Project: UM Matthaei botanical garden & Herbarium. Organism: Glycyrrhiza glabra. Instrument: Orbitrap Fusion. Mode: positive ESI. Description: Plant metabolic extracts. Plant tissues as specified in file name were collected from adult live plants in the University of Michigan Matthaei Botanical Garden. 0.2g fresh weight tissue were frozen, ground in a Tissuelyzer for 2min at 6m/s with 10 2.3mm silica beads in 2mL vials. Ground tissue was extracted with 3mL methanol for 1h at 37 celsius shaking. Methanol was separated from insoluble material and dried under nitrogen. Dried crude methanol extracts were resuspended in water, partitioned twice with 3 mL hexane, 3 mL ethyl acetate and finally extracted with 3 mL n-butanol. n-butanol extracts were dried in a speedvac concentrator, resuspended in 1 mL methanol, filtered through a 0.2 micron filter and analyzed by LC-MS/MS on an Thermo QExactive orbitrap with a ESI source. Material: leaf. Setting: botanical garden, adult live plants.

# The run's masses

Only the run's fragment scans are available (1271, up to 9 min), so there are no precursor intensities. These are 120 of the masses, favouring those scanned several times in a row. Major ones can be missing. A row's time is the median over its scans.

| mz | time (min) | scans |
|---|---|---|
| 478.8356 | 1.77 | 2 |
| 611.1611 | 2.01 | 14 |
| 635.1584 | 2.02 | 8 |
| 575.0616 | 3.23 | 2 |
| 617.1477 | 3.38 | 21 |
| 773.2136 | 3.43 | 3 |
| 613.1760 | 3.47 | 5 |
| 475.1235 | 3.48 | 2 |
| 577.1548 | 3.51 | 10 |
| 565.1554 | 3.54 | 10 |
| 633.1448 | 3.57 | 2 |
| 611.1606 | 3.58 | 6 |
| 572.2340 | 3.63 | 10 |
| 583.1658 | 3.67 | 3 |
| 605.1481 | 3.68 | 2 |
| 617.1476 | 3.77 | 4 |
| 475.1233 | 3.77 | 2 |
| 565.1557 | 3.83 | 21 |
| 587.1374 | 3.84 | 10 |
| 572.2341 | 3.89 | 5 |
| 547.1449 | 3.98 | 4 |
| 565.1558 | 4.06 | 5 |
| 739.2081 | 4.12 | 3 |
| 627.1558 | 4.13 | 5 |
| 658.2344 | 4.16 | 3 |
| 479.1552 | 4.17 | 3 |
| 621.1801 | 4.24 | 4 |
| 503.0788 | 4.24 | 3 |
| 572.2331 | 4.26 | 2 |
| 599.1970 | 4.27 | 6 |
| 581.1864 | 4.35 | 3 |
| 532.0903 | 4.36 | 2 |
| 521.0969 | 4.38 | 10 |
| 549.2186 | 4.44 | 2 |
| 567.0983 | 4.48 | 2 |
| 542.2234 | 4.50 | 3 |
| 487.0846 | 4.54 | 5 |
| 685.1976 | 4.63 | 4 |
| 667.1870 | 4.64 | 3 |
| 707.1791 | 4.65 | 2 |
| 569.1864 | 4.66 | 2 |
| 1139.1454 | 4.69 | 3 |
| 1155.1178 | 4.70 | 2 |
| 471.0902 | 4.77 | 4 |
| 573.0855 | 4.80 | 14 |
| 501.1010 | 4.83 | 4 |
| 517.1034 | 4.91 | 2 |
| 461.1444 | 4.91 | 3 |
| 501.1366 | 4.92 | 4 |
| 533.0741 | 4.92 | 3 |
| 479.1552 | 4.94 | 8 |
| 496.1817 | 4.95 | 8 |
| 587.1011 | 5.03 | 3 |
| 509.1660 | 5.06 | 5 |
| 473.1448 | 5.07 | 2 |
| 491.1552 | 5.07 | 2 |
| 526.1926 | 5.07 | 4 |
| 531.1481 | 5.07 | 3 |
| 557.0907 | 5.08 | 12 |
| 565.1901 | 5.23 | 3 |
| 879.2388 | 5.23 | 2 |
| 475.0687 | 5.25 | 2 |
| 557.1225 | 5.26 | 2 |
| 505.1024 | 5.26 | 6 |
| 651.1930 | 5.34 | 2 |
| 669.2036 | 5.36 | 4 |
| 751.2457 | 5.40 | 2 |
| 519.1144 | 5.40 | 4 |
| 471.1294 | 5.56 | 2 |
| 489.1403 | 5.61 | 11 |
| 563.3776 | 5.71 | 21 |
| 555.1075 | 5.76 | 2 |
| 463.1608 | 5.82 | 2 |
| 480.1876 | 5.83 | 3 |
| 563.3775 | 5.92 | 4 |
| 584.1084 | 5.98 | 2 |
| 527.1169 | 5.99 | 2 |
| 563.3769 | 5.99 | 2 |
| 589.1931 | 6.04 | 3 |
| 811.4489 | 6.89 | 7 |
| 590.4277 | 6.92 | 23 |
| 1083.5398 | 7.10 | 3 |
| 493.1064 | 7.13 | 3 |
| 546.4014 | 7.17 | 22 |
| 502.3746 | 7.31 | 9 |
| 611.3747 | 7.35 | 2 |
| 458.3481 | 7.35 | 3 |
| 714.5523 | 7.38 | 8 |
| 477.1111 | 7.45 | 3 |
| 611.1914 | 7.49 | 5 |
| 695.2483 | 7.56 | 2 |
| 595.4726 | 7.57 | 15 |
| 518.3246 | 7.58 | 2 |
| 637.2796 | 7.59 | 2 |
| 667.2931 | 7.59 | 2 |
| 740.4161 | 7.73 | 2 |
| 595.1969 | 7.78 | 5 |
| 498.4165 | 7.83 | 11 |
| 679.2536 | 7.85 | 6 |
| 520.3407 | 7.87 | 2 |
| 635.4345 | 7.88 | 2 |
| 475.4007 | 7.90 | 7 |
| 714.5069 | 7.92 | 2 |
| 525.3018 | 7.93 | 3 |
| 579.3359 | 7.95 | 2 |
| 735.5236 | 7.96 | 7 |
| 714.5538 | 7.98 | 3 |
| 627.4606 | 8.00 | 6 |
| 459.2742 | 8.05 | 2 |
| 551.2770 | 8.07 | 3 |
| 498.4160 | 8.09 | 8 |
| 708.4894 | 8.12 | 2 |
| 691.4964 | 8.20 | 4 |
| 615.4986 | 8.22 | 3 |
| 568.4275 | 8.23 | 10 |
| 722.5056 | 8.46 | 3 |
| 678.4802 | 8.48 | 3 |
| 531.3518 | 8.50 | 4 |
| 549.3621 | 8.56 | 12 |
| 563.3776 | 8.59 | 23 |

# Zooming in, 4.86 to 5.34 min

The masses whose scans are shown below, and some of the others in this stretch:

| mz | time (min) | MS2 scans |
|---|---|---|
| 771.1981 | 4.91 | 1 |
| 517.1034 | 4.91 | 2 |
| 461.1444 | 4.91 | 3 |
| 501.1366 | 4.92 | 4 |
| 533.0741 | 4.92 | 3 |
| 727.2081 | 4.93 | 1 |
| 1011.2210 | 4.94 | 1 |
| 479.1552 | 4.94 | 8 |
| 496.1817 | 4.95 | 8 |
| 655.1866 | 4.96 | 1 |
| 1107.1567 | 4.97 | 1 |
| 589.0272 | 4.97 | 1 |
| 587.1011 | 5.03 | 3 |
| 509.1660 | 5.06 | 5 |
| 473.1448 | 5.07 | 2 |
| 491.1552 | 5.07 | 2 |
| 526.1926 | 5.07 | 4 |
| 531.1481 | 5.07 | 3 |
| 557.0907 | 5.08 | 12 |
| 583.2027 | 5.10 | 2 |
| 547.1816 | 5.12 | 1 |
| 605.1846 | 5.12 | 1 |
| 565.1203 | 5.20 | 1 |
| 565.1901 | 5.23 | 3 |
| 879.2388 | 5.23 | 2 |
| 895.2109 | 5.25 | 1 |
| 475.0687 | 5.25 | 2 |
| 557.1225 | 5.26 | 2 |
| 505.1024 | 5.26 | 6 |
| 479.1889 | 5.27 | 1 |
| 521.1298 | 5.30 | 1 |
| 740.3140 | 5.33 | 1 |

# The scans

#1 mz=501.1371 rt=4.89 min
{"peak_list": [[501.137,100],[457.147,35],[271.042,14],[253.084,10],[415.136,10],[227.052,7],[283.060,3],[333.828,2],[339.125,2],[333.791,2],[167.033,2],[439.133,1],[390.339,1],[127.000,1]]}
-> Likely formula C23H26O11 ([M+Na]+, ion C23H26NaO11+).
Peak assignments: m/z 227.052 C8H12NaO6+ | m/z 253.084 C14H14NaO3+ | m/z 271.042 C9H12NaO8+ | m/z 283.060 C16H11O5+ | m/z 415.136 C20H24NaO8+ loss of C3H2O3 | m/z 457.147 C22H26NaO9+ loss of CO2 | m/z 501.137 C23H26NaO11+ precursor

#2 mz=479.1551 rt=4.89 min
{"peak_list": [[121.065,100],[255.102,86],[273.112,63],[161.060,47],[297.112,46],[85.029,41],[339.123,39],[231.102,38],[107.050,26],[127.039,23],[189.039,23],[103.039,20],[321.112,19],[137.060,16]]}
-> Comes out with scan 1, and the two masses fit one molecule, C23H26O11, as [M+Na]+ there and [M+H]+ here. The ion is then C23H27O11+.
Peak assignments: m/z 85.029 C4H5O2+ | m/z 103.039 C4H7O3+ | m/z 107.050 C7H7O+ | m/z 121.065 C8H9O+ | m/z 127.039 C6H7O3+ | m/z 137.060 C8H9O2+ | m/z 161.060 C10H9O2+ | m/z 189.039 C7H9O6+ | m/z 231.102 C14H15O3+ | m/z 255.102 C16H15O3+ | m/z 273.112 C16H17O4+ | m/z 297.112 C18H17O4+ | m/z 321.112 C20H17O4+ | m/z 339.123 C20H19O5+

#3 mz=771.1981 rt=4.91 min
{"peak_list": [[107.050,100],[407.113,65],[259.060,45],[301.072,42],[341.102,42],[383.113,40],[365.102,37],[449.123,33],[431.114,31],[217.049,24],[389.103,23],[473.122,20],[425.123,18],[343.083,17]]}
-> Small ions: 107.050 C7H7O+.

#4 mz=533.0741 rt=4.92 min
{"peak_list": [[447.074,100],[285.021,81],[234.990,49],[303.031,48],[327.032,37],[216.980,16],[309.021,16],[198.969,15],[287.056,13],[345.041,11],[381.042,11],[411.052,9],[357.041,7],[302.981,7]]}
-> Precursor loses C3H2O3 to 447.074. Formula candidates: C24H21O12S+, score 0.85. The first would be C24H20O12S as [M+H]+. If C24H21O12S+: assigned product ions: 447.074 C21H19O9S+, 411.052 C21H15O7S+, 381.042 C20H13O6S+, 327.032 C17H11O5S+, 309.021 C17H9O4S+, 303.031 C15H11O5S+, 302.981 C10H7O9S+, 287.056 C15H11O6+, 285.021 C15H9O4S+, 234.990 C7H7O7S+, 216.980 C7H5O6S+.

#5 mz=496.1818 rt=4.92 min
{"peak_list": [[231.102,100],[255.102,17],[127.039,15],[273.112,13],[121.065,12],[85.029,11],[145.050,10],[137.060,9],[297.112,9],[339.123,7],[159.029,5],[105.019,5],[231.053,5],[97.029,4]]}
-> Comes out with scan 1, and together they fit one molecule, C23H26O11, as [M+Na]+ there and [M+NH4]+ here. That would make the ion C23H30NO11+.
Ranked candidates for C23H26O11 [M+NH4]+: 16% O=C(O)CC(=O)OCC1OC(Oc2cc(O)cc(CCc3ccc(O)cc3)c2)C(O)C(O)C1O (in silico) | 84% something else
Peak assignments: m/z 85.029 C4H5O2+ | m/z 105.019 C3H5O4+ | m/z 121.065 C8H9O+ | m/z 127.039 C6H7O3+ | m/z 137.060 C8H9O2+ | m/z 145.050 C6H9O4+ | m/z 159.029 C6H7O5+ | m/z 231.102 C14H15O3+ | m/z 255.102 C16H15O3+ | m/z 273.112 C16H17O4+ | m/z 297.112 C18H17O4+ | m/z 339.123 C20H19O5+

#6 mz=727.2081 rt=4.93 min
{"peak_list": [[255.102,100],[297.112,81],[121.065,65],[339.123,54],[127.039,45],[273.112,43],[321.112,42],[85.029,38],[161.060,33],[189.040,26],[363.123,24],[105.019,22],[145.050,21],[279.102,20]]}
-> Tentative composition C32H39O19+.
Peak assignments: m/z 85.029 C4H5O2+ | m/z 105.019 C3H5O4+ | m/z 121.065 C8H9O+ | m/z 127.039 C6H7O3+ | m/z 145.050 C6H9O4+ | m/z 161.060 C10H9O2+ | m/z 189.040 C7H9O6+ | m/z 255.102 C16H15O3+ | m/z 273.112 C16H17O4+ | m/z 279.102 C18H15O3+ | m/z 297.112 C18H17O4+ | m/z 321.112 C20H17O4+ | m/z 339.123 C20H19O5+ | m/z 363.123 C22H19O5+

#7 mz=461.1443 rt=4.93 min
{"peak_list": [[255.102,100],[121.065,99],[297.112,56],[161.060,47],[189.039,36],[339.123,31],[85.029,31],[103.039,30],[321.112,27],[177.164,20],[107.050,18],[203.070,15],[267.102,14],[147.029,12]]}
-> Composition C23H25O10+; not identified further.
Peak assignments: m/z 85.029 C4H5O2+ | m/z 103.039 C4H7O3+ | m/z 107.050 C7H7O+ | m/z 121.065 C8H9O+ | m/z 147.029 C5H7O5+ | m/z 161.060 C10H9O2+ | m/z 189.039 C7H9O6+ | m/z 203.070 C12H11O3+ | m/z 255.102 C16H15O3+ | m/z 267.102 C17H15O3+ | m/z 297.112 C18H17O4+ | m/z 321.112 C20H17O4+ | m/z 339.123 C20H19O5+

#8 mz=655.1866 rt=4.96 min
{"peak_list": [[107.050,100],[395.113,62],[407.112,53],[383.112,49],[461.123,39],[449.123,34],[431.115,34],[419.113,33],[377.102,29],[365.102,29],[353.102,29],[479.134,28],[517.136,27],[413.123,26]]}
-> Composition C29H35O17+; not identified further.
Peak assignments: m/z 107.050 C7H7O+ | m/z 353.102 C20H17O6+ | m/z 365.102 C21H17O6+ | m/z 383.112 C21H19O7+ | m/z 395.113 C22H19O7+ | m/z 413.123 C22H21O8+ | m/z 461.123 C26H21O8+ | m/z 479.134 C26H23O9+ | m/z 517.136 C25H25O12+

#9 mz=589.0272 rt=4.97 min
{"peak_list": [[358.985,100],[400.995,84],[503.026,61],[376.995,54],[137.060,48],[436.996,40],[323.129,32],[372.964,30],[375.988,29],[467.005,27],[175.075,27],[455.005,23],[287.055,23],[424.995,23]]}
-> Precursor loses C3H2O3 to 503.026.

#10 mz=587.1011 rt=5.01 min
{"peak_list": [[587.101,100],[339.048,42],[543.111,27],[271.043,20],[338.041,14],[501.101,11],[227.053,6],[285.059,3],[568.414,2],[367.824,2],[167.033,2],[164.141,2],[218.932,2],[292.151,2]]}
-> Likely formula C25H24O15 ([M+Na]+, ion C25H24NaO15+). Likely class: Flavonoids.
Ranked candidates for C25H24O15 [M+Na]+: 23% Isorhamnetin 3-(6''-malonylglucoside), COc1cc(-c2oc3cc(O)cc(O)c3c(=O)c2OC2OC(COC(=O)CC(=O)O)C(O)C(O)C2O)ccc1O | 9% COc1cc(O)c2c(=O)c(OC3OC(COC(=O)CC(=O)O)C(O)C(O)C3O)c(-c3ccc(O)c(O)c3)oc2c1 (in silico) | 3% COc1ccc(-c2oc3cc(O)cc(O)c3c(=O)c2OC2OC(COC(=O)CC(=O)O)C(O)C(O)C2O)cc1O (in silico) | 65% something else
Peak assignments: m/z 167.033 C6H8NaO4+ | m/z 227.053 C8H12NaO6+ | m/z 271.043 C9H12NaO8+ | m/z 285.059 C10H14NaO8+ | m/z 339.048 C16H12NaO7+ | m/z 501.101 C22H22NaO12+ loss of C3H2O3 | m/z 543.111 C24H24NaO13+ loss of CO2 | m/z 587.101 C25H24NaO15+ precursor

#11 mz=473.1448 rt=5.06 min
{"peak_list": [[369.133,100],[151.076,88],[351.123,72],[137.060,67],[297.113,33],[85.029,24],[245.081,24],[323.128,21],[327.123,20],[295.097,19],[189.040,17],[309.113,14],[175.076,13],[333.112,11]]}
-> Tentative composition C24H25O10+.
Peak assignments: m/z 85.029 C4H5O2+ | m/z 137.060 C8H9O2+ | m/z 151.076 C9H11O2+ | m/z 175.076 C11H11O2+ | m/z 189.040 C7H9O6+ | m/z 245.081 C14H13O4+ | m/z 295.097 C18H15O4+ | m/z 297.113 C18H17O4+ | m/z 309.113 C19H17O4+ | m/z 323.128 C20H19O4+ | m/z 327.123 C19H19O5+ | m/z 333.112 C21H17O4+ | m/z 351.123 C21H19O5+ | m/z 369.133 C21H21O6+

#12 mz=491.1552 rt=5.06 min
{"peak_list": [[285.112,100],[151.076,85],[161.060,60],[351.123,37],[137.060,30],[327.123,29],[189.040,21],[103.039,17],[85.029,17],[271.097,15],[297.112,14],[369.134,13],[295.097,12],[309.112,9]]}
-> Likely formula C24H26O11 ([M+H]+, ion C24H27O11+).
Peak assignments: m/z 85.029 C4H5O2+ | m/z 103.039 C4H7O3+ | m/z 137.060 C8H9O2+ | m/z 151.076 C9H11O2+ | m/z 161.060 C10H9O2+ | m/z 189.040 C7H9O6+ | m/z 271.097 C16H15O4+ | m/z 285.112 C17H17O4+ | m/z 295.097 C18H15O4+ | m/z 297.112 C18H17O4+ | m/z 309.112 C19H17O4+ | m/z 327.123 C19H19O5+ | m/z 351.123 C21H19O5+ | m/z 369.134 C21H21O6+

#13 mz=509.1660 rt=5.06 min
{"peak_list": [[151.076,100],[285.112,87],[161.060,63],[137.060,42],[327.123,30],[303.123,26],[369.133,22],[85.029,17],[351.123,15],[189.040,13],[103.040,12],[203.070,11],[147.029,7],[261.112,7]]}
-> Likely formula C24H28O12 ([M+H]+, ion C24H29O12+). Likely class: Stilbenes.
Peak assignments: m/z 85.029 C4H5O2+ | m/z 103.040 C4H7O3+ | m/z 137.060 C8H9O2+ | m/z 147.029 C5H7O5+ | m/z 151.076 C9H11O2+ | m/z 161.060 C10H9O2+ | m/z 189.040 C7H9O6+ | m/z 203.070 C12H11O3+ | m/z 261.112 C15H17O4+ | m/z 285.112 C17H17O4+ | m/z 303.123 C17H19O5+ | m/z 327.123 C19H19O5+ | m/z 351.123 C21H19O5+ | m/z 369.133 C21H21O6+

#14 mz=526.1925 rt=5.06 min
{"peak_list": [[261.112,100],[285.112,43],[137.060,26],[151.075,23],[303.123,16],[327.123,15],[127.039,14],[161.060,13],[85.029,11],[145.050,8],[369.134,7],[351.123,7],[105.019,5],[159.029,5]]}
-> Comes out with scan 13, and the two masses fit one molecule, C24H28O12, as [M+H]+ there and [M+NH4]+ here. That would make the ion C24H32NO12+.
Peak assignments: m/z 85.029 C4H5O2+ | m/z 105.019 C3H5O4+ | m/z 127.039 C6H7O3+ | m/z 137.060 C8H9O2+ | m/z 145.050 C6H9O4+ | m/z 151.075 C9H11O2+ | m/z 159.029 C6H7O5+ | m/z 161.060 C10H9O2+ | m/z 261.112 C15H17O4+ | m/z 285.112 C17H17O4+ | m/z 303.123 C17H19O5+ | m/z 327.123 C19H19O5+ | m/z 351.123 C21H19O5+ | m/z 369.134 C21H21O6+

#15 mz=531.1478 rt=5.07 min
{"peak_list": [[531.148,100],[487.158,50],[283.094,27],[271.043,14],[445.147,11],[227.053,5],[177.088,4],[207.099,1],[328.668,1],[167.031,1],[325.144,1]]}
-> Elutes with scan 13, and together they fit one molecule, C24H28O12, as [M+H]+ there and [M+Na]+ here. That would make the ion C24H28NaO12+.
Peak assignments: m/z 177.088 C9H14NaO2+ | m/z 227.053 C8H12NaO6+ | m/z 271.043 C9H12NaO8+ | m/z 283.094 C15H16NaO4+ | m/z 445.147 C21H26NaO9+ loss of C3H2O3 | m/z 487.158 C23H28NaO10+ loss of CO2 | m/z 531.148 C24H28NaO12+ precursor

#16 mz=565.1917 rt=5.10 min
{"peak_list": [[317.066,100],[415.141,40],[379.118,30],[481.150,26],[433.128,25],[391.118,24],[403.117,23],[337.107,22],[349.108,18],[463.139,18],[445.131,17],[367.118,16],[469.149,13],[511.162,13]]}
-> Composition C27H33O13+; not identified further.
Peak assignments: m/z 317.066 C16H13O7+ | m/z 337.107 C20H17O5+ | m/z 367.118 C21H19O6+ | m/z 403.117 C24H19O6+ | m/z 415.141 C22H23O8+ | m/z 433.128 C25H21O7+ | m/z 445.131 C26H21O7+ | m/z 463.139 C26H23O8+ | m/z 469.149 C25H25O9+ | m/z 481.150 C26H25O9+ | m/z 511.162 C27H27O10+ loss of 3 H2O

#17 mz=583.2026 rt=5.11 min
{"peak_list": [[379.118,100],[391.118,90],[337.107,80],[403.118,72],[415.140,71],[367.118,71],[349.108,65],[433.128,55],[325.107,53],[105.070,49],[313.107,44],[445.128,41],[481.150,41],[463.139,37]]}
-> Likely O=C(CCc1ccccc1)c1c(O)c(C2OC(CO)C(O)C(O)C2O)c(O)c(C2OC(CO)C(O)C(O)C2O)c1O (C27H34O14, [M+H]+). Likely class: Linear 1,3-diarylpropanoids.
Ranked candidates for C27H34O14 [M+H]+: 76% O=C(CCc1ccccc1)c1c(O)c(C2OC(CO)C(O)C(O)C2O)c(O)c(C2OC(CO)C(O)C(O)C2O)c1O | 24% something else
Peak assignments: m/z 105.070 C8H9+ from *CCc1ccccc1 | m/z 313.107 C18H17O5+ | m/z 325.107 C19H17O5+ | m/z 403.118 C24H19O6+ | m/z 415.140 C22H23O8+ | m/z 433.128 C25H21O7+ | m/z 463.139 C26H23O8+ | m/z 481.150 C26H25O9+

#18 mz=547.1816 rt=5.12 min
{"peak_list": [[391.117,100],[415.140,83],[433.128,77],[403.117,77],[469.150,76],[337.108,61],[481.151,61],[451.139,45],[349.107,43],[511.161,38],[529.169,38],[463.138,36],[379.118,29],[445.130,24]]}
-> Elutes with scan 17, and together they fit one molecule, C27H34O14, as [M+H]+ there and [M+H-2H2O]+ here. That would make the ion C27H31O12+.
Peak assignments: m/z 337.108 C20H17O5+ | m/z 349.107 C21H17O5+ | m/z 379.118 C22H19O6+ | m/z 403.117 C24H19O6+ | m/z 415.140 C22H23O8+ | m/z 433.128 C25H21O7+ | m/z 445.130 C26H21O7+ | m/z 451.139 C25H23O8+ | m/z 463.138 C26H23O8+ | m/z 469.150 C25H25O9+ loss of C2H6O3 | m/z 481.151 C26H25O9+ | m/z 511.161 C27H27O10+ loss of 2 H2O

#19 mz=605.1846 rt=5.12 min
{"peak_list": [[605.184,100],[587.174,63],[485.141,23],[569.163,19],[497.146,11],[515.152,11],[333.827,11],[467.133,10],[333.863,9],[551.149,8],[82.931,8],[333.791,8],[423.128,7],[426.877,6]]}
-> Appears at about the same time as scan 17, and together they fit one molecule, C27H34O14, as [M+H]+ there and [M+Na]+ here. That would make the ion C27H34NaO14+.
Peak assignments: m/z 485.141 C23H26NaO10+ | m/z 497.146 C26H25O10+ | m/z 515.152 C24H28NaO11+ loss of C3H6O3 | m/z 587.174 C27H32NaO13+ loss of H2O | m/z 605.184 C27H34NaO14+ precursor

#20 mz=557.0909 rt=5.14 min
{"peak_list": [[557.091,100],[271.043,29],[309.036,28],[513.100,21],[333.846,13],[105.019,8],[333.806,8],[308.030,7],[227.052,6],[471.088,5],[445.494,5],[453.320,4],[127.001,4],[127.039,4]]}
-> Likely formula C24H22O14 ([M+Na]+, ion C24H22NaO14+). Likely class: Flavonoids.
Ranked candidates for C24H22O14 [M+Na]+: 49% UNII-Y21Y84KXUM, O=C(O)CC(=O)OCC1OC(Oc2c(-c3ccc(O)cc3)oc3cc(O)cc(O)c3c2=O)C(O)C(O)C1O | 13% O=C(O)CC(=O)OC1C(O)C(CO)OC(Oc2c(-c3ccc(O)cc3)oc3cc(O)cc(O)c3c2=O)C1O | 11% O=C(O)CC(=O)OC1C(CO)OC(Oc2c(-c3ccc(O)cc3)oc3cc(O)cc(O)c3c2=O)C(O)C1O | 27% something else
Peak assignments: m/z 105.019 C3H5O4+ | m/z 127.001 C3H4NaO4+ | m/z 127.039 C6H7O3+ | m/z 227.052 C8H12NaO6+ | m/z 271.043 C9H12NaO8+ | m/z 308.030 C15H9NaO6+• | m/z 309.036 C15H10NaO6+ | m/z 471.088 C21H20NaO11+ loss of C3H2O3 | m/z 513.100 C23H22NaO12+ loss of CO2 | m/z 557.091 C24H22NaO14+ precursor

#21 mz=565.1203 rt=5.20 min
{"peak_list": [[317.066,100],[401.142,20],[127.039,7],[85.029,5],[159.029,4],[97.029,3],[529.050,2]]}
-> [M+H]+ of C25H24O15; probably Isorhamnetin 3-(6''-malonylglucoside), COc1cc(-c2oc3cc(O)cc(O)c3c(=O)c2OC2OC(COC(=O)CC(=O)O)C(O)C(O)C2O)ccc1O or a near isomer. Likely class: Flavonoids.
Ranked candidates for C25H24O15 [M+H]+: 47% Isorhamnetin 3-(6''-malonylglucoside), COc1cc(-c2oc3cc(O)cc(O)c3c(=O)c2OC2OC(COC(=O)CC(=O)O)C(O)C(O)C2O)ccc1O | 53% something else
Peak assignments: m/z 85.029 C4H5O2+ | m/z 127.039 C6H7O3+ | m/z 317.066 C16H13O7+

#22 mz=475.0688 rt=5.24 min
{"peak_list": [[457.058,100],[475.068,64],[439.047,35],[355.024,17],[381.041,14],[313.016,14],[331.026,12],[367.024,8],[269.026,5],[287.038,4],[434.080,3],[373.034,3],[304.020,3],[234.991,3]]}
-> Precursor loses H2O to 457.058, 2 H2O to 439.047, C6H10O5 to 313.016.

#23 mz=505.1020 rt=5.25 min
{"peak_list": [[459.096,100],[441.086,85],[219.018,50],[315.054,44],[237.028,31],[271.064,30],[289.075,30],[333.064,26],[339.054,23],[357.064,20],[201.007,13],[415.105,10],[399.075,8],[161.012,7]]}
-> Precursor loses CH2O2 to 459.096, CH2O2 + H2O to 441.086. Formula candidates: C20H27O11P2+, score 0.63; C21H21N4O9S+, score 0.29. The first would be C20H26O11P2 as [M+H]+. If C20H27O11P2+: peaks explained: 459.096 C19H25O9P2+, 441.086 C19H23O8P2+, 415.105 C18H25O7P2+, 399.075 C17H21O7P2+, 357.064 C15H19O6P2+, 339.054 C15H17O5P2+, 333.064 C13H19O6P2+, 315.054 C13H17O5P2+, 289.075 C12H19O4P2+, 271.064 C12H17O3P2+, 237.028 C4H15O7P2+, 219.018 C4H13O6P2+, 201.007 C4H11O5P2+, 161.012 C2H11O4P2+.

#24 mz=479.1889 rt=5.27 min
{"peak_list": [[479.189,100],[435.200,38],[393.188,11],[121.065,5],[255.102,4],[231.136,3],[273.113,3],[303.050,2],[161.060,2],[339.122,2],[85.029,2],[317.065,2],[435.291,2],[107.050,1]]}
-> Likely formula C22H32O10 ([M+Na]+, ion C22H32NaO10+).
Ranked candidates for C22H32O10 [M+Na]+: 10% CC1=CC(=O)CC(C)(C)C1C=CC(C)OC1OC(COC(=O)CC(=O)O)C(O)C(O)C1O (in silico) | 90% something else
Peak assignments: m/z 85.029 C4H5O2+ | m/z 121.065 C8H9O+ | m/z 161.060 C10H9O2+ | m/z 231.136 C13H20NaO2+ | m/z 255.102 C16H15O3+ | m/z 273.113 C16H17O4+ | m/z 317.065 C14H14NaO7+ | m/z 339.122 C20H19O5+ | m/z 393.188 C19H30NaO7+ loss of C3H2O3 | m/z 435.200 C21H32NaO8+ loss of CO2 | m/z 479.189 C22H32NaO10+ precursor

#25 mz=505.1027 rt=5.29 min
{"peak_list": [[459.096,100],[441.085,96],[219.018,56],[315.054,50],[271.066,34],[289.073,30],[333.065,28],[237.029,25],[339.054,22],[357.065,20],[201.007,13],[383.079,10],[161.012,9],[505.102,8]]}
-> Precursor loses CH2O2 + H2O to 441.085. Formula candidates: C21H21N4O9S+, score 0.16.

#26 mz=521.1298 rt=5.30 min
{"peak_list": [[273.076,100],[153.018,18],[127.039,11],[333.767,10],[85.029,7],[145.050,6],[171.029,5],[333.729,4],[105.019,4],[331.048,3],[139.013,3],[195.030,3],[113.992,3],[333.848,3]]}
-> Likely formula C24H24O13 ([M+H]+, ion C24H25O13+). Likely class: Flavonoids.
Ranked candidates for C24H24O13 [M+H]+: 48% O=C(O)CC(=O)OCC1OC(Oc2cc(O)c3c(c2)OC(c2ccc(O)cc2)CC3=O)C(O)C(O)C1O | 4% O=C(O)CC(=O)OCC1OC(Oc2ccc(C3CC(=O)c4c(O)cc(O)cc4O3)cc2)C(O)C(O)C1O (in silico) | 48% something else
Peak assignments: m/z 85.029 C4H5O2+ | m/z 127.039 C6H7O3+ | m/z 145.050 C6H9O4+ | m/z 153.018 C7H5O4+ | m/z 171.029 C7H7O5+ | m/z 273.076 C15H13O5+

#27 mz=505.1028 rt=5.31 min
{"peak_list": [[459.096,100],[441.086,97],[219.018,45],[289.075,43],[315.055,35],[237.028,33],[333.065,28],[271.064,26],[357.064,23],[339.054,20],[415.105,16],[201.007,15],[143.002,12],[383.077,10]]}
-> Precursor loses CH2O2 to 459.096, CH2O2 + H2O to 441.086. Formula candidates: C21H21N4O9S+, score 0.15.

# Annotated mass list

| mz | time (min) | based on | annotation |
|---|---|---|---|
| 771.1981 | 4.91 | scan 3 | unknown |
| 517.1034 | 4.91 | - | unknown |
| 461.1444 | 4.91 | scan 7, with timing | probably [M+H-H2O]+ of the molecule that gives 479.1552 (C23H26O11) |
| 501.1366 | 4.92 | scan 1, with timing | probably [M+Na]+ of the molecule that gives 479.1552 (C23H26O11) |
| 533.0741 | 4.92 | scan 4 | unknown |
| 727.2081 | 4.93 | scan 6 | tentatively C32H39O19+ |
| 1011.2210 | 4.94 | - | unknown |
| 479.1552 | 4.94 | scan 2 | probably C23H26O11 [M+H]+ |
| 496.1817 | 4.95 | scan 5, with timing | probably [M+NH4]+ of the molecule that gives 479.1552 (C23H26O11) |
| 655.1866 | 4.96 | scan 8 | C29H35O17+ |
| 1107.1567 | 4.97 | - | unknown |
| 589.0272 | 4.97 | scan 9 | unknown |
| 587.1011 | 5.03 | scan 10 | probably C25H24O15 [M+Na]+ |
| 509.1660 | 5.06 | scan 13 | probably C24H28O12 [M+H]+ |
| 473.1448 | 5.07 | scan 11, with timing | probably [M+H-2H2O]+ of the molecule that gives 509.1660 (C24H28O12) |
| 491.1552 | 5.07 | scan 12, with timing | probably [M+H-H2O]+ of the molecule that gives 509.1660 (C24H28O12) |
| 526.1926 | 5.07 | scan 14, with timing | probably [M+NH4]+ of the molecule that gives 509.1660 (C24H28O12) |
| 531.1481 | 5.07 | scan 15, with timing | probably [M+Na]+ of the molecule that gives 509.1660 (C24H28O12) |
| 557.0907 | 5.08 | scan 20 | probably C24H22O14 [M+Na]+ |
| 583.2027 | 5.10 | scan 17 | likely O=C(CCc1ccccc1)c1c(O)c(C2OC(CO)C(O)C(O)C2O)c(O)c(C2OC(CO)C(O)C(O)C2O)c1O, C27H34O14 [M+H]+ |
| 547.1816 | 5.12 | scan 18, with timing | probably [M+H-2H2O]+ of the molecule that gives 583.2027 (C27H34O14) |
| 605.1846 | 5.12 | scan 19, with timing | probably [M+Na]+ of the molecule that gives 583.2027 (C27H34O14) |
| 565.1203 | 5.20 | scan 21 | likely Isorhamnetin 3-(6''-malonylglucoside) or an isomer, C25H24O15 [M+H]+ |
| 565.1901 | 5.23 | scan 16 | C27H33O13+ |
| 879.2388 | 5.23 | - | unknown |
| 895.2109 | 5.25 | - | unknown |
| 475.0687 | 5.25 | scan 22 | unknown |
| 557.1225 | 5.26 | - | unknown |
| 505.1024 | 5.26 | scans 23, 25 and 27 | unknown |
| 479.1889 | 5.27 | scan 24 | probably C22H32O10 [M+Na]+ |
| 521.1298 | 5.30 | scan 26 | probably C24H24O13 [M+H]+ |
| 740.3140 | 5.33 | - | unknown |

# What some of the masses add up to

- At 4.94 min, 4 masses probably come from one molecule, C23H26O11: 479.1552 [M+H]+, 501.1366 [M+Na]+, 496.1817 [M+NH4]+ and 461.1444 [M+H-H2O]+.
- At 5.06 min, 5 masses probably come from one molecule, C24H28O12: 509.1660 [M+H]+, 531.1481 [M+Na]+, 526.1926 [M+NH4]+, 491.1552 [M+H-H2O]+ and 473.1448 [M+H-2H2O]+.
- At 5.10 min, 3 masses probably come from one molecule, likely O=C(CCc1ccccc1)c1c(O)c(C2OC(CO)C(O)C(O)C2O)c(O)c(C2OC(CO)C(O)C(O)C2O)c1O (C27H34O14): 583.2027 [M+H]+, 605.1846 [M+Na]+ and 547.1816 [M+H-2H2O]+.